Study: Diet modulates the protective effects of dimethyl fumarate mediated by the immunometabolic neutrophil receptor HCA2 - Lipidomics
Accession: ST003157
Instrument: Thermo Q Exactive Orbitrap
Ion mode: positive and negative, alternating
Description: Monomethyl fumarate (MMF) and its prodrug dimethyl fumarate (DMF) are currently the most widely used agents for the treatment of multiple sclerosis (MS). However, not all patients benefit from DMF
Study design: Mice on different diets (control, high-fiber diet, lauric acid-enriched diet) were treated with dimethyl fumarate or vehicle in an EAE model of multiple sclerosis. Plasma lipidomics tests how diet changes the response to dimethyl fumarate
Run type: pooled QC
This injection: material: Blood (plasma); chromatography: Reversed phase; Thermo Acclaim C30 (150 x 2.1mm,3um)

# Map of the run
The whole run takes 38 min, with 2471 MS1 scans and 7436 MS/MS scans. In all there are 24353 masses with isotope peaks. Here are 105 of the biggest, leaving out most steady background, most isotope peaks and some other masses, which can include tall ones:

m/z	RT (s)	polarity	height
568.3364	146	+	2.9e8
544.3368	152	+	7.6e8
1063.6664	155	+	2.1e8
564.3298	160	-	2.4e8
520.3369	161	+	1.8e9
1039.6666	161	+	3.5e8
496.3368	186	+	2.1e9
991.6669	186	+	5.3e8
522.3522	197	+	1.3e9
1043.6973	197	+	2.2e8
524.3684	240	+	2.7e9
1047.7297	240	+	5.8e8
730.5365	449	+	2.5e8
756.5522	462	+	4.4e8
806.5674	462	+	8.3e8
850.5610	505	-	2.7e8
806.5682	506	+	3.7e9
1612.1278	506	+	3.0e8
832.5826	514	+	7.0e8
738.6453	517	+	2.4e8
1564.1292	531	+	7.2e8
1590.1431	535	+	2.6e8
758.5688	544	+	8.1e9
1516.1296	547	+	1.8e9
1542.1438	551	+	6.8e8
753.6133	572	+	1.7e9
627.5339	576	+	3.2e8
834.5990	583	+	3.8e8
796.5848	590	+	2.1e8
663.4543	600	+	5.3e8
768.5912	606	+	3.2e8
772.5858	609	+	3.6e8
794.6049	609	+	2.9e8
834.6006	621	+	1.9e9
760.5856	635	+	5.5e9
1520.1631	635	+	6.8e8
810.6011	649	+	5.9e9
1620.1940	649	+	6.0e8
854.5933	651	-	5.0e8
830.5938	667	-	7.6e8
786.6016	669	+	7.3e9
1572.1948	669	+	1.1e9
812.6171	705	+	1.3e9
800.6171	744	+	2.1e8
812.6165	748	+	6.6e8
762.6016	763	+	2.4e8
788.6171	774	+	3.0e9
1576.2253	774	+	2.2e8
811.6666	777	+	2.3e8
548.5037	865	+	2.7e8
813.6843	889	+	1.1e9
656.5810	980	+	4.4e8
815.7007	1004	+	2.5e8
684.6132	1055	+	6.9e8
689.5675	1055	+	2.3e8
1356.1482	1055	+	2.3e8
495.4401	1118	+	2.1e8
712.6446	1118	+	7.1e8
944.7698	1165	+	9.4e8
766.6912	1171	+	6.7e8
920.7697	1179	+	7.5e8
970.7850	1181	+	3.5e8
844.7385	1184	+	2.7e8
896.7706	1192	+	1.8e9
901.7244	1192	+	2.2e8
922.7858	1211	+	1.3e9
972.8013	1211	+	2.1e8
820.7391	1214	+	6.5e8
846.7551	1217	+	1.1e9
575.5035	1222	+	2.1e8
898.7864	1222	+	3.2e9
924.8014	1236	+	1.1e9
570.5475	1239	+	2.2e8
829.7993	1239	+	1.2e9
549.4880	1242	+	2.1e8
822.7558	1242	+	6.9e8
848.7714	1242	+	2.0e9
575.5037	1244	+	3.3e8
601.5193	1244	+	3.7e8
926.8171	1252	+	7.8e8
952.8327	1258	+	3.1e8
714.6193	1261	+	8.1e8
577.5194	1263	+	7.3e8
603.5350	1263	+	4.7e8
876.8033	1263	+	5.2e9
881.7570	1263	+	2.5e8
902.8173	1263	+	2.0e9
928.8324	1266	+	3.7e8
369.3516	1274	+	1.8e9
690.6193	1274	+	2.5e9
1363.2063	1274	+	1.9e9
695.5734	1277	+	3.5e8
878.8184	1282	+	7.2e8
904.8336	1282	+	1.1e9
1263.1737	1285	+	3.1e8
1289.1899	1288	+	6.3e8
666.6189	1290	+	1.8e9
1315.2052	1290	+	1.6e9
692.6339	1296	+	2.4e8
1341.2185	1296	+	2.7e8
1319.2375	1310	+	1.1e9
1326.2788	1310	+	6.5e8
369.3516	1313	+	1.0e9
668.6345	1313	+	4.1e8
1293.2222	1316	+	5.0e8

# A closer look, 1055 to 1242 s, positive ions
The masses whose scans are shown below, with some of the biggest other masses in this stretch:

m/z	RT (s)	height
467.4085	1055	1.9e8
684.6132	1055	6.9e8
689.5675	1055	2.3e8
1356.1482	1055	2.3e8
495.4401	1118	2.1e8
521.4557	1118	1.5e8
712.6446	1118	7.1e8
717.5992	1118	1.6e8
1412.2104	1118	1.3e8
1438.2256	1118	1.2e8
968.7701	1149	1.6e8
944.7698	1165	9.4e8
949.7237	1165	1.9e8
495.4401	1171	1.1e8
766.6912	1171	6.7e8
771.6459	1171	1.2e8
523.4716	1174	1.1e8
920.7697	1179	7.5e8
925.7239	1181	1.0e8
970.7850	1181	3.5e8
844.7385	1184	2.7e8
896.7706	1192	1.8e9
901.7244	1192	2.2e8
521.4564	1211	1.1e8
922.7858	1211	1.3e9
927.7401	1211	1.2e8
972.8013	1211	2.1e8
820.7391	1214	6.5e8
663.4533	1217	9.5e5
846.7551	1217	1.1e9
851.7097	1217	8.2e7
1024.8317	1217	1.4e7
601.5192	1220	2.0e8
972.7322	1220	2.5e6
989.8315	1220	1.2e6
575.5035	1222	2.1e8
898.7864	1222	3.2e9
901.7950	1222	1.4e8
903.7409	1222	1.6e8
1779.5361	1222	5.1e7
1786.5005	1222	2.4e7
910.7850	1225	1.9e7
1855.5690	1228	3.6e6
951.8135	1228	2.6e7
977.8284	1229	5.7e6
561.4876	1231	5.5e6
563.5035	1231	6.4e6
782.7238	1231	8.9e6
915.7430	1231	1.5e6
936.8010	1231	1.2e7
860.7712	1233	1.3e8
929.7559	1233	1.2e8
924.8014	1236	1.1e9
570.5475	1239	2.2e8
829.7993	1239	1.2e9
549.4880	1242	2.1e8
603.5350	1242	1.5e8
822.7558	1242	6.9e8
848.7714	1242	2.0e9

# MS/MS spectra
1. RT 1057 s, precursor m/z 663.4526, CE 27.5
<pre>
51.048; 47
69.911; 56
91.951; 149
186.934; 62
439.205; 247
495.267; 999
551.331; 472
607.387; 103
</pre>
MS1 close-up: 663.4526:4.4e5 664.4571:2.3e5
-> [M+H]+ of C42H63O4P; probably Tris(2,4-di-tert-butylphenyl)phosphate, CC(C)(C)c1ccc(OP(=O)(Oc2ccc(C(C)(C)C)cc2C(C)(C)C)Oc2ccc(C(C)(C)C)cc2C(C)(C)C)c(C(C)(C)C)c1 or a near isomer. Confidence 0.74. Class: Organic phosphoric acids and derivatives.
Candidates for C42H63O4P [M+H]+, with the chance of each: 0.39 Tris(2,4-di-tert-butylphenyl)phosphate, CC(C)(C)c1ccc(OP(=O)(Oc2ccc(C(C)(C)C)cc2C(C)(C)C)Oc2ccc(C(C)(C)C)cc2C(C)(C)C)c(C(C)(C)C)c1; 0.04 tris(3,5-ditert-butylphenyl) phosphate, CC(C)(C)c1cc(OP(=O)(Oc2cc(C(C)(C)C)cc(C(C)(C)C)c2)Oc2cc(C(C)(C)C)cc(C(C)(C)C)c2)cc(C(C)(C)C)c1; 0.57 none of these
Annotated peaks: m/z 439.205 C26H32O4P+; m/z 495.267 C30H40O4P+ (loss of C12H24); m/z 551.331 C34H48O4P+ (loss of C8H16)

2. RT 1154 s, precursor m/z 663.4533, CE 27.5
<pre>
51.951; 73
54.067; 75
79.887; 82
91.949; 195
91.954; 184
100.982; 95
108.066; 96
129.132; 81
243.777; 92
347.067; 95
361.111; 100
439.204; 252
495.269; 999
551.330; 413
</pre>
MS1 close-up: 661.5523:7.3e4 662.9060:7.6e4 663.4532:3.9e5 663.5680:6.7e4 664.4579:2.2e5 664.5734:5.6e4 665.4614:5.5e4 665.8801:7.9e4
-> [M+H]+ of C42H63O4P, probably Tris(2,4-di-tert-butylphenyl)phosphate, CC(C)(C)c1ccc(OP(=O)(Oc2ccc(C(C)(C)C)cc2C(C)(C)C)Oc2ccc(C(C)(C)C)cc2C(C)(C)C)c(C(C)(C)C)c1. This scan alone may not settle the call. Confidence 0.74.
Candidates for C42H63O4P [M+H]+, with the chance of each: 0.74 Tris(2,4-di-tert-butylphenyl)phosphate, CC(C)(C)c1ccc(OP(=O)(Oc2ccc(C(C)(C)C)cc2C(C)(C)C)Oc2ccc(C(C)(C)C)cc2C(C)(C)C)c(C(C)(C)C)c1; 0.04 tris(3,5-ditert-butylphenyl) phosphate, CC(C)(C)c1cc(OP(=O)(Oc2cc(C(C)(C)C)cc(C(C)(C)C)c2)Oc2cc(C(C)(C)C)cc(C(C)(C)C)c2)cc(C(C)(C)C)c1; 0.22 none of these
Annotated peaks: m/z 439.204 C26H32O4P+; m/z 495.269 C30H40O4P+ (loss of C12H24); m/z 551.330 C34H48O4P+ (loss of C8H16)

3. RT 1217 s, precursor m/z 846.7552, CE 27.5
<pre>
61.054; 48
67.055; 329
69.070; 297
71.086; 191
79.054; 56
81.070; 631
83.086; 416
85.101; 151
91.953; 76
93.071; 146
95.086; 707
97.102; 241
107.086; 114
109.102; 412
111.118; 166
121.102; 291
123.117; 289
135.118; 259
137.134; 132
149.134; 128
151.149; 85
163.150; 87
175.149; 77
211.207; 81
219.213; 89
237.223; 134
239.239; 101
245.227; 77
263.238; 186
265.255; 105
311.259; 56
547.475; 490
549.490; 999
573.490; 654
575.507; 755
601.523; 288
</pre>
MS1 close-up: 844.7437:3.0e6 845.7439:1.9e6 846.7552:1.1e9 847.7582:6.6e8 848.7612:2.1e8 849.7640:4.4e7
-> triacylglycerol; TG 50:3; C53H96O6; [M+NH4]+.
Annotated peaks: m/z 67.055 C5H7+; m/z 69.070 C5H9+; m/z 71.086 C5H11+; m/z 79.054 C6H7+; m/z 81.070 C6H9+; m/z 83.086 C6H11+; m/z 85.101 C6H13+; m/z 93.071 C7H9+; m/z 95.086 C7H11+; m/z 97.102 C7H13+; m/z 107.086 C8H11+; m/z 109.102 C8H13+; m/z 111.118 C8H15+; m/z 121.102 C9H13+; m/z 123.117 C9H15+; m/z 135.118 C10H15+; m/z 137.134 C10H17+; m/z 149.134 C11H17+; m/z 151.149 C11H19+; m/z 175.149 C13H19+; m/z 211.207 C14H27O+; m/z 219.213 C16H27+; m/z 237.223 C16H29O+; m/z 239.239 C16H31O+; m/z 245.227 C18H29+; m/z 263.238 C18H31O+; m/z 265.255 C18H33O+; m/z 311.259 C19H35O3+; m/z 547.475 C35H63O4+; m/z 549.490 C35H65O4+; m/z 573.490 C37H65O4+; m/z 575.507 C37H67O4+; m/z 601.523 C39H69O4+

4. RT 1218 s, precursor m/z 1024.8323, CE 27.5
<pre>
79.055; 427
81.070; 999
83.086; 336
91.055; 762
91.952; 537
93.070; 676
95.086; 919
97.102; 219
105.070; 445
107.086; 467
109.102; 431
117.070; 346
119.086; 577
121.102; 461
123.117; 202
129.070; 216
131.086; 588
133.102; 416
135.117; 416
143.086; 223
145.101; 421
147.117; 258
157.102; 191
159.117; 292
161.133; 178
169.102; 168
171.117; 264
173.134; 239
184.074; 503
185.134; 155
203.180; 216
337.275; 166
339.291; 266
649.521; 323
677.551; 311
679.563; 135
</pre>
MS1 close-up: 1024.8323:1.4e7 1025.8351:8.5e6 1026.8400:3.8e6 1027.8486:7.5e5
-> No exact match. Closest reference: TG 60:11 ([M+NH4]+ 970.7858), shifted by +54.0470 (+C4H6). (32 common, 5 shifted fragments) That gives C67H106O6 ([M+NH4]+). The formula is firmer than the structure.
Annotated peaks: m/z 91.055 C7H7+; m/z 93.070 C7H9+; m/z 95.086 C7H11+; m/z 97.102 C7H13+; m/z 105.070 C8H9+; m/z 107.086 C8H11+; m/z 109.102 C8H13+; m/z 117.070 C9H9+; m/z 119.086 C9H11+; m/z 121.102 C9H13+; m/z 123.117 C9H15+; m/z 129.070 C10H9+; m/z 131.086 C10H11+; m/z 133.102 C10H13+; m/z 135.117 C10H15+; m/z 143.086 C11H11+; m/z 145.101 C11H13+; m/z 147.117 C11H15+; m/z 157.102 C12H13+; m/z 159.117 C12H15+; m/z 161.133 C12H17+; m/z 169.102 C13H13+; m/z 171.117 C13H15+; m/z 173.134 C13H17+; m/z 185.134 C14H17+; m/z 203.180 C15H23+; m/z 339.291 C21H39O3+; m/z 649.521 C43H69O4+; m/z 677.551 C45H73O4+

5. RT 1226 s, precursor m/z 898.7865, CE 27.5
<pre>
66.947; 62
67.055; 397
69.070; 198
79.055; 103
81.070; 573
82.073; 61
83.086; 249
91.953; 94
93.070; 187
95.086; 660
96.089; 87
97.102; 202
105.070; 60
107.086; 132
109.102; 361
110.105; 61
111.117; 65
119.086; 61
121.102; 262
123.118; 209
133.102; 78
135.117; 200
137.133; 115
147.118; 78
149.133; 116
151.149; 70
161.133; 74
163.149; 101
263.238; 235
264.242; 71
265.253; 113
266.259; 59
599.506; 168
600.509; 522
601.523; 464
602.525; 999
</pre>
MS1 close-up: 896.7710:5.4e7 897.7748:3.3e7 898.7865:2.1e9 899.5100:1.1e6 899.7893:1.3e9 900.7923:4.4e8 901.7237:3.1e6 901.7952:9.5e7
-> [M+NH4]+ of TG 54:5, C57H100O6 (rule-based lipid annotation). Only the total of carbons and double bonds is known.
Annotated peaks: m/z 67.055 C5H7+; m/z 69.070 C5H9+; m/z 79.055 C6H7+; m/z 81.070 C6H9+; m/z 83.086 C6H11+; m/z 93.070 C7H9+; m/z 95.086 C7H11+; m/z 97.102 C7H13+; m/z 105.070 C8H9+; m/z 107.086 C8H11+; m/z 109.102 C8H13+; m/z 111.117 C8H15+; m/z 119.086 C9H11+; m/z 121.102 C9H13+; m/z 123.118 C9H15+; m/z 133.102 C10H13+; m/z 135.117 C10H15+; m/z 137.133 C10H17+; m/z 147.118 C11H15+; m/z 149.133 C11H17+; m/z 151.149 C11H19+; m/z 161.133 C12H17+; m/z 163.149 C12H19+; m/z 263.238 C18H31O+; m/z 265.253 C18H33O+; m/z 599.506 C39H67O4+; m/z 601.523 C39H69O4+

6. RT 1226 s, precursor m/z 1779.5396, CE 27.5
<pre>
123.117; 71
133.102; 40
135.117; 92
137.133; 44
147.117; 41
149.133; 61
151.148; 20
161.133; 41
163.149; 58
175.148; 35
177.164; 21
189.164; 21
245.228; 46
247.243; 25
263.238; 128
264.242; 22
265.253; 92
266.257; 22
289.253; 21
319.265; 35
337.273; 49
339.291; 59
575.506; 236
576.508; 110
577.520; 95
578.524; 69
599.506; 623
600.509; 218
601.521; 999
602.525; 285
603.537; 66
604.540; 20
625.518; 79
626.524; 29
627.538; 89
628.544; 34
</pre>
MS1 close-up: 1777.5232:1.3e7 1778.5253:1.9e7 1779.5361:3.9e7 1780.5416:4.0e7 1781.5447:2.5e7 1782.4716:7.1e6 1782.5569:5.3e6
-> Appears at about the same time as scan 5, and together they fit one molecule, C57H100O6, as [M+NH4]+ there and [2M+NH4]+ here. That would make the ion C114H204NO12+.

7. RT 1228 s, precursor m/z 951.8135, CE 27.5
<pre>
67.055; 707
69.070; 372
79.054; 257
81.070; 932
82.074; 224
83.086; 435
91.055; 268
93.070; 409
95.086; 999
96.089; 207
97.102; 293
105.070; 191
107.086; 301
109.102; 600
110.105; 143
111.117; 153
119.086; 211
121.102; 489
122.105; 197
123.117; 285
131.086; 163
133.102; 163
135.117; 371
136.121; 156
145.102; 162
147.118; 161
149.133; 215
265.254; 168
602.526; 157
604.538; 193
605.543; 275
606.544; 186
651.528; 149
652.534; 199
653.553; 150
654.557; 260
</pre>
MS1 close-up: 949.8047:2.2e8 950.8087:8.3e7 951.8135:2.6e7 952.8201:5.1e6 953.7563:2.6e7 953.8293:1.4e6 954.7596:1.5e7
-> The ion is C60H107N2O6+. This ion alone may not settle the call. Confidence 0.95.
Annotated peaks: m/z 67.055 C5H7+; m/z 69.070 C5H9+; m/z 79.054 C6H7+; m/z 81.070 C6H9+; m/z 83.086 C6H11+; m/z 91.055 C7H7+; m/z 93.070 C7H9+; m/z 95.086 C7H11+; m/z 97.102 C7H13+; m/z 105.070 C8H9+; m/z 107.086 C8H11+; m/z 109.102 C8H13+; m/z 111.117 C8H15+; m/z 119.086 C9H11+; m/z 121.102 C9H13+; m/z 123.117 C9H15+; m/z 131.086 C10H11+; m/z 133.102 C10H13+; m/z 135.117 C10H15+; m/z 145.102 C11H13+; m/z 147.118 C11H15+; m/z 149.133 C11H17+; m/z 265.254 C18H33O+; m/z 605.543 C41H69N2O+; m/z 606.544 C38H72NO4+; m/z 651.528 C42H69NO4+•; m/z 652.534 C42H70NO4+

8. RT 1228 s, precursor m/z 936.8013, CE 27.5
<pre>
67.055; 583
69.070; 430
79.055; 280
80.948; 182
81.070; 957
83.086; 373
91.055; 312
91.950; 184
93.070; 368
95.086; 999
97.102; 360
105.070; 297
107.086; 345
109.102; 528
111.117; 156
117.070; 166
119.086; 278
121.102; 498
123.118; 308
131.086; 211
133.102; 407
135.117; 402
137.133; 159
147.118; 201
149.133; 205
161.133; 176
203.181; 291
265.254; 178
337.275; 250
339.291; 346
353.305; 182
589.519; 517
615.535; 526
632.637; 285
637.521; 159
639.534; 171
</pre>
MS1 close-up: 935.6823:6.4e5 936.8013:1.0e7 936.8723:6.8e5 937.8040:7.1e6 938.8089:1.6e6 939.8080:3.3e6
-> The ion is C60H106NO6+. Confidence 1.00. Class: Glycerolipids.
Annotated peaks: m/z 67.055 C5H7+; m/z 69.070 C5H9+; m/z 79.055 C6H7+; m/z 81.070 C6H9+; m/z 83.086 C6H11+; m/z 91.055 C7H7+; m/z 93.070 C7H9+; m/z 95.086 C7H11+; m/z 97.102 C7H13+; m/z 105.070 C8H9+; m/z 107.086 C8H11+; m/z 109.102 C8H13+; m/z 111.117 C8H15+; m/z 117.070 C9H9+; m/z 119.086 C9H11+; m/z 121.102 C9H13+; m/z 123.118 C9H15+; m/z 131.086 C10H11+; m/z 133.102 C10H13+; m/z 135.117 C10H15+; m/z 137.133 C10H17+; m/z 147.118 C11H15+; m/z 149.133 C11H17+; m/z 161.133 C12H17+; m/z 203.181 C15H23+; m/z 265.254 C18H33O+; m/z 337.275 C21H37O3+; m/z 339.291 C21H39O3+; m/z 353.305 C22H41O3+; m/z 589.519 C38H69O4+; m/z 615.535 C40H71O4+; m/z 632.637 C42H82NO2+; m/z 637.521 C42H69O4+; m/z 639.534 C42H71O4+

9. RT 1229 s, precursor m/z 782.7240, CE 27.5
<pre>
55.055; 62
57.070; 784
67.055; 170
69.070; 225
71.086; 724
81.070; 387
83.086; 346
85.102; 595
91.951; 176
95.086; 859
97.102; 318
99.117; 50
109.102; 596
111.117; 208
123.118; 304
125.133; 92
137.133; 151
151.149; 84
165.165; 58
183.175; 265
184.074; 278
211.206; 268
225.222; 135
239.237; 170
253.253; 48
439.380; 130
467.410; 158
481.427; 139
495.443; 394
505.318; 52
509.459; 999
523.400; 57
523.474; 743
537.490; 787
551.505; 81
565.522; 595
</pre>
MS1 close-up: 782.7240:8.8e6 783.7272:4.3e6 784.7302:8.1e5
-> [M+NH4]+ of TG 45:0, C48H92O6 (rule-based lipid annotation). Sum composition; the individual chains are not resolved.
Annotated peaks: m/z 55.055 C4H7+; m/z 57.070 C4H9+; m/z 67.055 C5H7+; m/z 69.070 C5H9+; m/z 71.086 C5H11+; m/z 81.070 C6H9+; m/z 83.086 C6H11+; m/z 85.102 C6H13+; m/z 95.086 C7H11+; m/z 97.102 C7H13+; m/z 99.117 C7H15+; m/z 109.102 C8H13+; m/z 111.117 C8H15+; m/z 123.118 C9H15+; m/z 125.133 C9H17+; m/z 137.133 C10H17+; m/z 151.149 C11H19+; m/z 165.165 C12H21+; m/z 183.175 C12H23O+; m/z 211.206 C14H27O+; m/z 225.222 C15H29O+; m/z 239.237 C16H31O+; m/z 253.253 C17H33O+; m/z 439.380 C27H51O4+; m/z 467.410 C29H55O4+; m/z 481.427 C30H57O4+; m/z 495.443 C31H59O4+; m/z 509.459 C32H61O4+; m/z 523.474 C33H63O4+; m/z 537.490 C34H65O4+; m/z 551.505 C35H67O4+; m/z 565.522 C36H69O4+

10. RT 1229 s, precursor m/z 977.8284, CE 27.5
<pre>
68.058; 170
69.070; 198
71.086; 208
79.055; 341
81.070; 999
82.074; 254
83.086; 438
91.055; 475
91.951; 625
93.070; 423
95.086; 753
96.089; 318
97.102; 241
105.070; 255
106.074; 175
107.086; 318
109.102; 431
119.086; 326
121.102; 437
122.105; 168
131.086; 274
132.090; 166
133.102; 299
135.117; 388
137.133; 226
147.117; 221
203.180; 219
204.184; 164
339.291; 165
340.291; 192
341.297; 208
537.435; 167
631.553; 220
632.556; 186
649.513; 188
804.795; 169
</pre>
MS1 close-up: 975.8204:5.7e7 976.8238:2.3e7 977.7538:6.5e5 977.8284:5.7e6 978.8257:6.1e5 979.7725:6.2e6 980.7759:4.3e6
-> The ion is C62H109N2O6+. This ion alone may not settle the call. Confidence 0.91.
Annotated peaks: m/z 69.070 C5H9+; m/z 71.086 C5H11+; m/z 79.055 C6H7+; m/z 81.070 C6H9+; m/z 83.086 C6H11+; m/z 91.055 C7H7+; m/z 93.070 C7H9+; m/z 95.086 C7H11+; m/z 97.102 C7H13+; m/z 105.070 C8H9+; m/z 107.086 C8H11+; m/z 109.102 C8H13+; m/z 119.086 C9H11+; m/z 121.102 C9H13+; m/z 131.086 C10H11+; m/z 133.102 C10H13+; m/z 135.117 C10H15+; m/z 137.133 C10H17+; m/z 147.117 C11H15+; m/z 203.180 C15H23+; m/z 339.291 C21H39O3+; m/z 341.297 C23H37N2+; m/z 631.553 C40H73NO4+•; m/z 632.556 C44H72O2+•; m/z 649.513 C42H67NO4+•; m/z 804.795 C56H102NO+ (loss of C6H7NO5)

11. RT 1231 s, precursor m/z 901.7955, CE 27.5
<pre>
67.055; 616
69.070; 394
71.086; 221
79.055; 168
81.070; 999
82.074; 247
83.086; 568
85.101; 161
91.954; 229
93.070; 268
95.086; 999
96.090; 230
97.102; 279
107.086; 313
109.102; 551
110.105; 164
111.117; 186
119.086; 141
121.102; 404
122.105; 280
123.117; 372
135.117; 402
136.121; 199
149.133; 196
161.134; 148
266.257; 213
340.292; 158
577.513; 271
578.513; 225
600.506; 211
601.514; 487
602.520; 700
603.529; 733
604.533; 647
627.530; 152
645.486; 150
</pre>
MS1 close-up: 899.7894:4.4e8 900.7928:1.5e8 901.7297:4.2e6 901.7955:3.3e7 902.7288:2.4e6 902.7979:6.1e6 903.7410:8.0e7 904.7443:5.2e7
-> The ion is C56H105N2O6+. This ion alone may not settle the call. Confidence 0.98.
Annotated peaks: m/z 67.055 C5H7+; m/z 69.070 C5H9+; m/z 71.086 C5H11+; m/z 79.055 C6H7+; m/z 81.070 C6H9+; m/z 83.086 C6H11+; m/z 85.101 C6H13+; m/z 93.070 C7H9+; m/z 95.086 C7H11+; m/z 97.102 C7H13+; m/z 107.086 C8H11+; m/z 109.102 C8H13+; m/z 111.117 C8H15+; m/z 119.086 C9H11+; m/z 121.102 C9H13+; m/z 123.117 C9H15+; m/z 135.117 C10H15+; m/z 149.133 C11H17+; m/z 161.134 C12H17+; m/z 578.513 C36H68NO4+; m/z 601.514 C34H69N2O6+; m/z 602.520 C38H68NO4+; m/z 604.533 C38H70NO4+; m/z 627.530 C36H71N2O6+

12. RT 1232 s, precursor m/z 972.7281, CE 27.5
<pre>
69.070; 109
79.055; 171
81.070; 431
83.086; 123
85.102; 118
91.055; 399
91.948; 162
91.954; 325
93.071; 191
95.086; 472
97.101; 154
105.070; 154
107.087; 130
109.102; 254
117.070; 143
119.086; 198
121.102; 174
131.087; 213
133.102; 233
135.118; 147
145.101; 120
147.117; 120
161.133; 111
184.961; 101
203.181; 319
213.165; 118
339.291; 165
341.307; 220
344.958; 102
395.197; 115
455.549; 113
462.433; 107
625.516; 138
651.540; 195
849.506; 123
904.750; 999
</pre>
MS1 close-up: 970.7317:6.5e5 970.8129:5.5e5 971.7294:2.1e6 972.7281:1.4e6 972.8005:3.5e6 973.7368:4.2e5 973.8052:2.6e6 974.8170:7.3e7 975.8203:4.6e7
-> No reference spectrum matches. No confident formula. Low-mass fragments fit 161.133 C12H17+, 147.117 C11H15+, 145.101 C11H13+, 135.118 C10H15+, 133.102 C10H13+, 131.087 C10H11+, 121.102 C9H13+, 119.086 C9H11+, 117.070 C9H9+, 109.102 C8H13+, 107.087 C8H11+, 105.070 C8H9+, 97.101 C7H13+, 95.086 C7H11+, 93.071 C7H9+, 91.055 C7H7+, 85.102 C6H13+, 83.086 C6H11+, 81.070 C6H9+, 79.055 C6H7+, 69.070 C5H9+. Often a marker: 91.055 (benzyl or tropylium); isomers are possible. The spectrum may be mixed.

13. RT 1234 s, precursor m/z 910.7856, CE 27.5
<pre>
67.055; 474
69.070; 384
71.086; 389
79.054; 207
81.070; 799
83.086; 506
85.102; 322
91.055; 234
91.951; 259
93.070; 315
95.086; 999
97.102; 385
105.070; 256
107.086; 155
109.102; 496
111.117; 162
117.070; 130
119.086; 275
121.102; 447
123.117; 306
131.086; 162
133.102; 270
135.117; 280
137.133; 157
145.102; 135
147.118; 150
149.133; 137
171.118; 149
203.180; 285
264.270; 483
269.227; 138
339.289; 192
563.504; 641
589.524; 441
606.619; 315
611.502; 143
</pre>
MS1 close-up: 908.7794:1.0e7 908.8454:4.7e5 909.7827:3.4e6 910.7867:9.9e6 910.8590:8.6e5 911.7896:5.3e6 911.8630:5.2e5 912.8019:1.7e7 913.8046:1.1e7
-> The ion is C58H104NO6+. Confidence 1.00. Class: Glycerolipids.
Annotated peaks: m/z 67.055 C5H7+; m/z 69.070 C5H9+; m/z 71.086 C5H11+; m/z 79.054 C6H7+; m/z 81.070 C6H9+; m/z 83.086 C6H11+; m/z 85.102 C6H13+; m/z 91.055 C7H7+; m/z 93.070 C7H9+; m/z 95.086 C7H11+; m/z 97.102 C7H13+; m/z 105.070 C8H9+; m/z 107.086 C8H11+; m/z 109.102 C8H13+; m/z 111.117 C8H15+; m/z 117.070 C9H9+; m/z 119.086 C9H11+; m/z 121.102 C9H13+; m/z 123.117 C9H15+; m/z 131.086 C10H11+; m/z 133.102 C10H13+; m/z 135.117 C10H15+; m/z 137.133 C10H17+; m/z 145.102 C11H13+; m/z 147.118 C11H15+; m/z 149.133 C11H17+; m/z 171.118 C13H15+; m/z 203.180 C15H23+; m/z 264.270 C18H34N+; m/z 269.227 C20H29+; m/z 339.289 C21H39O3+; m/z 563.504 C36H67O4+; m/z 606.619 C40H80NO2+; m/z 611.502 C40H67O4+

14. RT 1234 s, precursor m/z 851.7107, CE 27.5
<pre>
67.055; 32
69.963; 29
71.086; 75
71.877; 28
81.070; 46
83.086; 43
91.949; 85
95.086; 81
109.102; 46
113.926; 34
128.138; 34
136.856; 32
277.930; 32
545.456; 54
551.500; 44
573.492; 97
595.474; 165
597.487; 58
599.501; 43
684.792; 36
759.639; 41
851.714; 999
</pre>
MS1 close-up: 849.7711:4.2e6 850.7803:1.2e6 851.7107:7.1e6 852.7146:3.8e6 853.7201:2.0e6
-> This mass peaks at the same time as that of scan 3, and together they fit one molecule, C53H96O6, as [M+NH4]+ there and [M+Na]+ here. Without that clue: Tentative composition C55H95O6+.
Annotated peaks: m/z 67.055 C5H7+; m/z 71.086 C5H11+; m/z 81.070 C6H9+; m/z 83.086 C6H11+; m/z 95.086 C7H11+; m/z 109.102 C8H13+; m/z 545.456 C35H61O4+; m/z 573.492 C37H65O4+; m/z 595.474 C39H63O4+; m/z 597.487 C39H65O4+; m/z 851.714 C55H95O6+ precursor

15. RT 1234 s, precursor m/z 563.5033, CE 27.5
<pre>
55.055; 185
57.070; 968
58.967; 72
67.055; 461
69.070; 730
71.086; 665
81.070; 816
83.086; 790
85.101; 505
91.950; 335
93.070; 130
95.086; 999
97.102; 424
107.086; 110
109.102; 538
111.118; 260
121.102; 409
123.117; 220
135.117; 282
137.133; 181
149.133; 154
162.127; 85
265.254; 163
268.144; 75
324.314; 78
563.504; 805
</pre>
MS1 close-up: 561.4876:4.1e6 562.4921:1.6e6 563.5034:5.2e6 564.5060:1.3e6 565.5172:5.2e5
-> Elutes with scan 13, whose fragments include this mass, so it may be a piece formed before the scan. Going by this scan only: Ion C36H67O4+, likely [M+H-H2O]+ of C36H68O5; structure open. Confidence 0.96. Class: Glycerolipids.
Annotated peaks: m/z 55.055 C4H7+; m/z 57.070 C4H9+; m/z 67.055 C5H7+; m/z 69.070 C5H9+; m/z 71.086 C5H11+; m/z 81.070 C6H9+; m/z 83.086 C6H11+; m/z 85.101 C6H13+; m/z 93.070 C7H9+; m/z 95.086 C7H11+; m/z 97.102 C7H13+; m/z 107.086 C8H11+; m/z 109.102 C8H13+; m/z 111.118 C8H15+; m/z 121.102 C9H13+; m/z 123.117 C9H15+; m/z 135.117 C10H15+; m/z 137.133 C10H17+; m/z 149.133 C11H17+; m/z 265.254 C18H33O+; m/z 563.504 C36H67O4+ precursor

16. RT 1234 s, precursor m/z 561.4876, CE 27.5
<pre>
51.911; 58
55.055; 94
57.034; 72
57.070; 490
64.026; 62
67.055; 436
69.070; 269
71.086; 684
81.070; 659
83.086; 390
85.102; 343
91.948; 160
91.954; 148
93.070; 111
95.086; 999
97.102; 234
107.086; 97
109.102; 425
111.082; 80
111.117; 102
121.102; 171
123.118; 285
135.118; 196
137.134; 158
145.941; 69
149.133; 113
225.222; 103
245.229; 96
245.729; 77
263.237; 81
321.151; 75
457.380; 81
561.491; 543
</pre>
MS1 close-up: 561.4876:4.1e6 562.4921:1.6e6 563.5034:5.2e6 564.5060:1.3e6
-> The ion is C36H65O4+. Confidence 1.00.
Candidates for C36H66O5 [M+H-H2O]+, with the chance of each: 0.04 CCCCCCC(O)CC=CCCCCCCCC(=O)OC(=O)CCCCCCCC=CCC(O)CCCCCC; 0.04 CCCCCC=CCC(CCCCCCCCC(=O)O)OC(CC=CCCCCC)CCCCCCCCC(=O)O; 0.04 CCCCCCC(CC=CCCCCCCCC(=O)O)OC(CC=CCCCCCCCC(=O)O)CCCCCC; 0.03 CCCCCCC(O)CC=CCCCCCCCC(=O)OC(CC=CCCCCCCCC(=O)O)CCCCCC; 0.85 none of these
Annotated peaks: m/z 55.055 C4H7+; m/z 57.034 C3H5O+; m/z 57.070 C4H9+; m/z 67.055 C5H7+; m/z 69.070 C5H9+; m/z 71.086 C5H11+; m/z 81.070 C6H9+; m/z 83.086 C6H11+; m/z 85.102 C6H13+; m/z 93.070 C7H9+; m/z 95.086 C7H11+; m/z 97.102 C7H13+; m/z 107.086 C8H11+; m/z 109.102 C8H13+; m/z 111.082 C7H11O+; m/z 111.117 C8H15+; m/z 121.102 C9H13+; m/z 123.118 C9H15+; m/z 135.118 C10H15+; m/z 137.134 C10H17+; m/z 149.133 C11H17+; m/z 225.222 C15H29O+; m/z 263.237 C18H31O+; m/z 561.491 C36H65O4+ precursor

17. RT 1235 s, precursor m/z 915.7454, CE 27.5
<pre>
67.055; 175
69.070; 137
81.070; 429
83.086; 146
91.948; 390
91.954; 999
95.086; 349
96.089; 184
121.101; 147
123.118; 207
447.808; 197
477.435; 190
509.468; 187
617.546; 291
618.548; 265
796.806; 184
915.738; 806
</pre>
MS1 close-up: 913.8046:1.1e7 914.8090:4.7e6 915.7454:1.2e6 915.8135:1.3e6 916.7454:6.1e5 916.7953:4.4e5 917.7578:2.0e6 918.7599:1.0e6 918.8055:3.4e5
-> The ion is C58H100NaO6+. Confidence 0.95. Class: Glycerolipids. This ion alone may not settle the call. The spectrum may be mixed.
Annotated peaks: m/z 67.055 C5H7+; m/z 69.070 C5H9+; m/z 81.070 C6H9+; m/z 83.086 C6H11+; m/z 95.086 C7H11+; m/z 121.101 C9H13+; m/z 123.118 C9H15+; m/z 477.435 C31H57O3+; m/z 509.468 C34H62NaO+; m/z 617.546 C38H74NaO4+; m/z 915.738 C58H100NaO6+ precursor

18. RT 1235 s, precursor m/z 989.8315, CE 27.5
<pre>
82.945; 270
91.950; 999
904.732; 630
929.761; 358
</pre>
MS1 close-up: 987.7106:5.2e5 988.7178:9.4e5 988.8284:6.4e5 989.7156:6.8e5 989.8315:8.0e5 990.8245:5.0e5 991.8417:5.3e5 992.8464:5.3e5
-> Tentative composition C63H109N2O6+. This ion alone may not settle the call. Much of the strong signal is not assigned to this ion.

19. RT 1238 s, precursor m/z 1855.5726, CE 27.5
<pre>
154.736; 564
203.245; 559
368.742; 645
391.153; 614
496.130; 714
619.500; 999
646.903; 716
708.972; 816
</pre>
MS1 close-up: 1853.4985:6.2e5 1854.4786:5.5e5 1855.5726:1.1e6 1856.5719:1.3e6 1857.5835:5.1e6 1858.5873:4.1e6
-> Tentative composition C120H208NO12+. This ion alone may not settle the call. Much of the strong signal is not assigned to this ion.

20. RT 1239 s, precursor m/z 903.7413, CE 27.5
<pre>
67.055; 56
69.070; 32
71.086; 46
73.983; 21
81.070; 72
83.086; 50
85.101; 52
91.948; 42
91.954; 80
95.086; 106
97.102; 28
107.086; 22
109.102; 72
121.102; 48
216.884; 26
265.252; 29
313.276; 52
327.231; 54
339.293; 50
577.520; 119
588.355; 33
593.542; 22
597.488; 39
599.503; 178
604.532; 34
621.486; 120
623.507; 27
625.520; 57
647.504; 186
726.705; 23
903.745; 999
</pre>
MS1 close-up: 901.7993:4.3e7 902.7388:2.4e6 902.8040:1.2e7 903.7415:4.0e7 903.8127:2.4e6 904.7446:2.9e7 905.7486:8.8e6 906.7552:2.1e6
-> This mass peaks at the same time as that of scan 5, and the two masses fit one molecule, C57H100O6, as [M+NH4]+ there and [M+Na]+ here. That would make the ion C57H100NaO6+.
Annotated peaks: m/z 67.055 C5H7+; m/z 69.070 C5H9+; m/z 71.086 C5H11+; m/z 81.070 C6H9+; m/z 83.086 C6H11+; m/z 85.101 C6H13+; m/z 95.086 C7H11+; m/z 97.102 C7H13+; m/z 107.086 C8H11+; m/z 109.102 C8H13+; m/z 121.102 C9H13+; m/z 313.276 C19H37O3+; m/z 339.293 C21H39O3+; m/z 621.486 C39H66NaO4+; m/z 647.504 C41H68NaO4+; m/z 903.745 C57H100NaO6+ precursor

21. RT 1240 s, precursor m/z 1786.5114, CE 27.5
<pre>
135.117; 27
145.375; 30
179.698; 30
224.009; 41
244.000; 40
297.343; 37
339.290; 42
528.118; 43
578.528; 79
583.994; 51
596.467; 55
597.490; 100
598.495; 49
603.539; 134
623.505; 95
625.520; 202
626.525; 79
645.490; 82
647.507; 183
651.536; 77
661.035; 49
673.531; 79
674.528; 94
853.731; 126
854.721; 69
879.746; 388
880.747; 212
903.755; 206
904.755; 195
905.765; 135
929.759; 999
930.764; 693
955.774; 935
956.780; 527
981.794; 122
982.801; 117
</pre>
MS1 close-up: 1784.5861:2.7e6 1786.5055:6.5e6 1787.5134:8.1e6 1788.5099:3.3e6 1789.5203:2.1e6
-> Tentative composition C116H201O12+. This ion alone may not settle the call. Much of the strong signal is not assigned to this ion.

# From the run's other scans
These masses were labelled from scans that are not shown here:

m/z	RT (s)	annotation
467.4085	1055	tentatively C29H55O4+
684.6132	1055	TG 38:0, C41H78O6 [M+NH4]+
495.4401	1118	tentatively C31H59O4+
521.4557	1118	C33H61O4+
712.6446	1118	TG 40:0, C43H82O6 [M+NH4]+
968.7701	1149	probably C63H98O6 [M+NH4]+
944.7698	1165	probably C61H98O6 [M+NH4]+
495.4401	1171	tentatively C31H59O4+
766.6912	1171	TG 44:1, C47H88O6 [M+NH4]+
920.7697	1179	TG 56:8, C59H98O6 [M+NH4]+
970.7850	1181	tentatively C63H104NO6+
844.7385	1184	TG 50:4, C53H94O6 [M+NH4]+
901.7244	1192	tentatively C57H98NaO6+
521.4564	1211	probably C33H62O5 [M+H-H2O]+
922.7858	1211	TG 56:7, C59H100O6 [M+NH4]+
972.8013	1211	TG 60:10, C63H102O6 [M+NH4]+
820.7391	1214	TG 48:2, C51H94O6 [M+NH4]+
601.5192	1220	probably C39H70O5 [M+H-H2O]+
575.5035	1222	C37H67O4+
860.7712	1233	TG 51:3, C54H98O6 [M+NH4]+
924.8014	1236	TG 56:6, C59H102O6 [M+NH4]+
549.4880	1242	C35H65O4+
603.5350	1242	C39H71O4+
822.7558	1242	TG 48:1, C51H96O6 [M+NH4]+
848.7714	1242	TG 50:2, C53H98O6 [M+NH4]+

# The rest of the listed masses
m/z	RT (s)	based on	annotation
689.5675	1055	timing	probably [M+Na]+ of the molecule that gives 684.6132 (TG 38:0)
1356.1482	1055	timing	probably [2M+Na]+ of the molecule that gives 684.6132 (TG 38:0)
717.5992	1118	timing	probably [M+Na]+ of the molecule that gives 712.6446 (TG 40:0)
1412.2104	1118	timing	probably [2M+Na]+ of the molecule that gives 712.6446 (TG 40:0)
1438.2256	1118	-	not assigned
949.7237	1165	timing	probably [M+Na]+ of the molecule that gives 944.7698 (C61H98O6)
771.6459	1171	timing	probably [M+Na]+ of the molecule that gives 766.6912 (TG 44:1)
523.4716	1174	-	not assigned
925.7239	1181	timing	probably [M+Na]+ of the molecule that gives 920.7697 (TG 56:8)
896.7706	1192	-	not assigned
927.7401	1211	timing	probably [M+Na]+ of the molecule that gives 922.7858 (TG 56:7)
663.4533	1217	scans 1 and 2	likely Tris(2,4-di-tert-butylphenyl)phosphate or an isomer, C42H63O4P [M+H]+, usually a lab contaminant
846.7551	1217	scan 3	TG 50:3, C53H96O6 [M+NH4]+
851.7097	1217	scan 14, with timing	tentatively C55H95O6+, though it may just be [M+Na]+ of the molecule that gives 846.7551 (TG 50:3)
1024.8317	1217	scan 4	probably C67H106O6 [M+NH4]+
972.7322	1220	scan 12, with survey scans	probably an isotope peak of 971.7302
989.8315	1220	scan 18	tentatively C63H109N2O6+ (the spectrum may be mixed)
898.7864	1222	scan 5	TG 54:5, C57H100O6 [M+NH4]+
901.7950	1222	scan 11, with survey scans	probably an isotope peak of 898.7864, and not the ion that its scan alone suggests
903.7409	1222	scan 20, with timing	probably [M+Na]+ of the molecule that gives 898.7864 (TG 54:5)
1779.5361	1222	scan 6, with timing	probably [2M+NH4]+ of the molecule that gives 898.7864 (TG 54:5)
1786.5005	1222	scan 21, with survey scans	probably an isotope peak of 1784.4905, and not the ion that its scan alone suggests
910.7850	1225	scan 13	C58H104NO6+
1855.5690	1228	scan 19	tentatively C120H208NO12+ (the spectrum may be mixed)
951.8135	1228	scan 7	probably C60H107N2O6+
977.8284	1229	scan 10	probably C62H109N2O6+
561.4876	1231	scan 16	C36H65O4+
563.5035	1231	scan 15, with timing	C36H67O4+, probably an in-source fragment of the molecule that gives 910.7850 (C58H104NO6+)
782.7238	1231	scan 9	TG 45:0, C48H92O6 [M+NH4]+
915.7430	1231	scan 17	probably C58H100NaO6+ (the spectrum may be mixed)
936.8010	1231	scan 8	C60H106NO6+
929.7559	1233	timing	probably [M+Na]+ of the molecule that gives 924.8014 (TG 56:6)
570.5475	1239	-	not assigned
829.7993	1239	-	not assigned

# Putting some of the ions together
- At 1055 s, 3 masses probably come from one molecule, TG 38:0 (C41H78O6): 684.6132 [M+NH4]+, 689.5675 [M+Na]+ and 1356.1482 [2M+Na]+.
- At 1118 s, 3 masses probably come from one molecule, TG 40:0 (C43H82O6): 712.6446 [M+NH4]+, 717.5992 [M+Na]+ and 1412.2104 [2M+Na]+.
- At 1165 s, 2 masses probably come from one molecule, C61H98O6: 944.7698 [M+NH4]+ and 949.7237 [M+Na]+.
- At 1171 s, 2 masses probably come from one molecule, TG 44:1 (C47H88O6): 766.6912 [M+NH4]+ and 771.6459 [M+Na]+.
- At 1179 s, 2 masses probably come from one molecule, TG 56:8 (C59H98O6): 920.7697 [M+NH4]+ and 925.7239 [M+Na]+.
- At 1211 s, 2 masses probably come from one molecule, TG 56:7 (C59H100O6): 922.7858 [M+NH4]+ and 927.7401 [M+Na]+.
- At 1222 s, 3 masses probably come from one molecule, TG 54:5 (C57H100O6): 898.7864 [M+NH4]+, 903.7409 [M+Na]+ and 1779.5361 [2M+NH4]+.
- At 1236 s, 2 masses probably come from one molecule, TG 56:6 (C59H102O6): 924.8014 [M+NH4]+ and 929.7559 [M+Na]+.